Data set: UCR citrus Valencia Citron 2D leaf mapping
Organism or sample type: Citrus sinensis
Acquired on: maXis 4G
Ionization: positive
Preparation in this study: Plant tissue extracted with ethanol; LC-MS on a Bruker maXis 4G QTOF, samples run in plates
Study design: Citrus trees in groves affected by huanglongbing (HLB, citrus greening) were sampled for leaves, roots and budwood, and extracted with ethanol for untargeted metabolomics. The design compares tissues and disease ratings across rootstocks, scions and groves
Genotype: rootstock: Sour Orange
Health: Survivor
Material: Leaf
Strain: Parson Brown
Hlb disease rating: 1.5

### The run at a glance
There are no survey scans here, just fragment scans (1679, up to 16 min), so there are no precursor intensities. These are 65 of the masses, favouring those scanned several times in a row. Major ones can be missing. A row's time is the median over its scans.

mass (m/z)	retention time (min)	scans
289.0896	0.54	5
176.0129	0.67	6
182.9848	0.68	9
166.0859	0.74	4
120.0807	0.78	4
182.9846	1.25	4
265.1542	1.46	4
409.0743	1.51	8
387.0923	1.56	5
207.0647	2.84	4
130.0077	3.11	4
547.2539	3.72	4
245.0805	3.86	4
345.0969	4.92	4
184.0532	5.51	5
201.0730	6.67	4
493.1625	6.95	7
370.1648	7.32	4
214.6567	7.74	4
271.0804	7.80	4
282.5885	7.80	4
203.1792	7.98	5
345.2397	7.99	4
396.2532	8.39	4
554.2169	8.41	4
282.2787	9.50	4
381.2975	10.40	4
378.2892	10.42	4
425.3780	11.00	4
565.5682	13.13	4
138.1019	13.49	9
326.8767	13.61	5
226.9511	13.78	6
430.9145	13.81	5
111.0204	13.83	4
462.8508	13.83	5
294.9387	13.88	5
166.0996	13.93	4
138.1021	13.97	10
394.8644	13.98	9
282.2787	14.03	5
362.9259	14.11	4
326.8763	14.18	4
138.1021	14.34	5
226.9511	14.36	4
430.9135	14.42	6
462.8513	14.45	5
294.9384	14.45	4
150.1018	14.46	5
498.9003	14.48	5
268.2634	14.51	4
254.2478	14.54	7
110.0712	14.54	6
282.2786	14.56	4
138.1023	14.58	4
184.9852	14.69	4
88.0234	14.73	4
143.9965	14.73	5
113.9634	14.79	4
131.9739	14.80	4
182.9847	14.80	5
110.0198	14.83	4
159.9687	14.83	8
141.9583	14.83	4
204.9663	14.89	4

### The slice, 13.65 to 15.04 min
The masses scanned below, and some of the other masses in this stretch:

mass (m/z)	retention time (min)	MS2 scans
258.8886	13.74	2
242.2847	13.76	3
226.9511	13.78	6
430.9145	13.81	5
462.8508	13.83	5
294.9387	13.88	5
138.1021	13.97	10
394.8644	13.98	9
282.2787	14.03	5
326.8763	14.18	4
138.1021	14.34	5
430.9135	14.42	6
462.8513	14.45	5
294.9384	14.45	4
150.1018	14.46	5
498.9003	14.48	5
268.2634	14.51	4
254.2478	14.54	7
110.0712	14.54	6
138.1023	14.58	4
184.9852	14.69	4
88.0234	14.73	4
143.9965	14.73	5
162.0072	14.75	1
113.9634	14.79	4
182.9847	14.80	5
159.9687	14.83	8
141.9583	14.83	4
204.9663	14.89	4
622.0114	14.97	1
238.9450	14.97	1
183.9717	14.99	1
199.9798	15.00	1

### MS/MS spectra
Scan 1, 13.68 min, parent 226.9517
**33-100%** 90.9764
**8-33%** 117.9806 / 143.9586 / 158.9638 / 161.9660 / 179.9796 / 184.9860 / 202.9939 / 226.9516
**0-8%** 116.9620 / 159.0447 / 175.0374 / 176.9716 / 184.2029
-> Likely salt cluster ion. (p = 0.65)

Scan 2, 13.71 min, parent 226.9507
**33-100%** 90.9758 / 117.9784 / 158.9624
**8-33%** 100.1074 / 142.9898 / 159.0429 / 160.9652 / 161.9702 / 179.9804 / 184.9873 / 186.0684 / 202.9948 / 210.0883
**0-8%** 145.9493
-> Likely salt cluster ion. (p = 0.80)

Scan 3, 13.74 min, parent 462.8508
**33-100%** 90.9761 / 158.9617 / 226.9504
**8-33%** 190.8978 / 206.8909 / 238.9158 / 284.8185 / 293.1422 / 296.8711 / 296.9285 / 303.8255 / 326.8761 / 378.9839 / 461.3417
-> Likely inorganic or metal-containing ion. (p = 0.65)

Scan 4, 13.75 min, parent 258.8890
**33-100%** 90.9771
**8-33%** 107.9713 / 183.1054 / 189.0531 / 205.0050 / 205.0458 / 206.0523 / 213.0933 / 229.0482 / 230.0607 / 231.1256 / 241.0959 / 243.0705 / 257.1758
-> Likely inorganic or metal-containing ion. A better scan would help confirm this. (p = 0.78)

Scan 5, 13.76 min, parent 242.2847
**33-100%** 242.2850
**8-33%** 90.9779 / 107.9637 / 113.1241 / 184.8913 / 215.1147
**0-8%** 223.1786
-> Tentative composition C16H36N+. A better scan would help confirm this.

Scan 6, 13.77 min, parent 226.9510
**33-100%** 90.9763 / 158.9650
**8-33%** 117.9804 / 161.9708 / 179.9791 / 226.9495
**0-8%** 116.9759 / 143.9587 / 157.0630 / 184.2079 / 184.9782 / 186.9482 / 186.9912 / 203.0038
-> Likely salt cluster ion. (p = 0.80)

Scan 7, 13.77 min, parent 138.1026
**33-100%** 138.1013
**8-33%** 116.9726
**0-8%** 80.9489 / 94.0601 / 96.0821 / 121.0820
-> Tentative composition C7H12N3+.

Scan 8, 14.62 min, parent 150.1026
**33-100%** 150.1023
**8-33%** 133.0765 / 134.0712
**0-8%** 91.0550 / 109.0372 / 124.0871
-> Likely formula C8H11N3 ([M+H]+, ion C8H12N3+). (p = 0.91).
Peak formulas, by exact mass: 91.0550 C7H7+ | 124.0871 C6H10N3+ | 133.0765 C8H9N2+ | 134.0712 C7H8N3+ | 150.1023 C8H12N3+ precursor
Ranked candidates: 1,2,3,4-tetrahydrocinnolin-3-amine, NC1Cc2ccccc2NN1 as [M+H]+, p=0.08 | 5-methyl-1,3-dihydropyrrolo[3,4-c]pyridin-5-ium-2-amine, C[n+]1ccc2c(c1)CN(N)C2 as [M]+, p=0.04 | something else, p=0.88

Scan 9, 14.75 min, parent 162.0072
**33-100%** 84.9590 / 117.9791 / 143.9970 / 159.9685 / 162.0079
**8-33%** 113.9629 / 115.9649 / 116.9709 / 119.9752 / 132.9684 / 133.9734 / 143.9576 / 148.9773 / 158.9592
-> Likely inorganic or metal-containing ion. (p = 0.65)

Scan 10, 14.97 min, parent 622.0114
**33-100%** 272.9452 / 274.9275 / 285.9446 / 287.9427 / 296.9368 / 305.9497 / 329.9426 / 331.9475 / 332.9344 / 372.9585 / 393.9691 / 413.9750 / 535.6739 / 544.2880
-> Likely inorganic or metal-containing ion. (p = 0.65)

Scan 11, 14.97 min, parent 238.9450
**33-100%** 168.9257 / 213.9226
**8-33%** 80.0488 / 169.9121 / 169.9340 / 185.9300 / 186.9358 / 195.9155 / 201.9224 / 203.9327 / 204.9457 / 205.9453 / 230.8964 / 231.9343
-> Likely inorganic or metal-containing ion. (p = 0.65)

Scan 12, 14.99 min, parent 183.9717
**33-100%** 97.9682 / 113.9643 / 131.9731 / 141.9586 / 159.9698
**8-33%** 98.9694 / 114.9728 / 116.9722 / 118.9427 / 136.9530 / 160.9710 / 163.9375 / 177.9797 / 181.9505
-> Likely inorganic or metal-containing ion. (p = 0.80)

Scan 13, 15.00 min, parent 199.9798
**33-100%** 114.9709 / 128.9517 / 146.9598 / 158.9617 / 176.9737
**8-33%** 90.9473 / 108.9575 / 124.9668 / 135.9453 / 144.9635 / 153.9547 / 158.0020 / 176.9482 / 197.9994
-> Likely inorganic or metal-containing ion. (p = 0.80)

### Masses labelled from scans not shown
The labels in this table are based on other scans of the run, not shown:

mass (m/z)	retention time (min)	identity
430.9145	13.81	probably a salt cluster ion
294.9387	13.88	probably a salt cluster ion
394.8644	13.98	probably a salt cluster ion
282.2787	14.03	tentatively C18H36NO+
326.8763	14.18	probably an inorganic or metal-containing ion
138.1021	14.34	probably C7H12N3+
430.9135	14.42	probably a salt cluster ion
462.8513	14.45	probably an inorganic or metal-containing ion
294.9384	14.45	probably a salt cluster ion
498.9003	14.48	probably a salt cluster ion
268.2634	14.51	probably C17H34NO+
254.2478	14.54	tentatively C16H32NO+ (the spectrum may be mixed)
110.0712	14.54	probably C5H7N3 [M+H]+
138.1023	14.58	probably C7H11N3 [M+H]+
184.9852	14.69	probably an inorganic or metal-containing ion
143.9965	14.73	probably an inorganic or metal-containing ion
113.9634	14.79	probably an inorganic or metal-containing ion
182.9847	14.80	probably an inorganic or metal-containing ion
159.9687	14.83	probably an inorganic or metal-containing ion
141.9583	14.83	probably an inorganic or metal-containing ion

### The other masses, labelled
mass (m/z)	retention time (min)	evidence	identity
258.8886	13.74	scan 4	probably an inorganic or metal-containing ion
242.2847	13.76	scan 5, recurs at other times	tentatively C16H36N+ (perhaps background, or a peak's tail)
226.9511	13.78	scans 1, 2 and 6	probably a salt cluster ion
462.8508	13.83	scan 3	probably an inorganic or metal-containing ion
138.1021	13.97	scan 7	tentatively C7H12N3+
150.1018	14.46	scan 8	probably C8H11N3 [M+H]+
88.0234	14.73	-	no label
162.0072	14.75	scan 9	probably an inorganic or metal-containing ion
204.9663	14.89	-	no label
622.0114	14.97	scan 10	probably an inorganic or metal-containing ion
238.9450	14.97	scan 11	probably an inorganic or metal-containing ion
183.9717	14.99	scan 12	probably an inorganic or metal-containing ion
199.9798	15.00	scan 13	probably an inorganic or metal-containing ion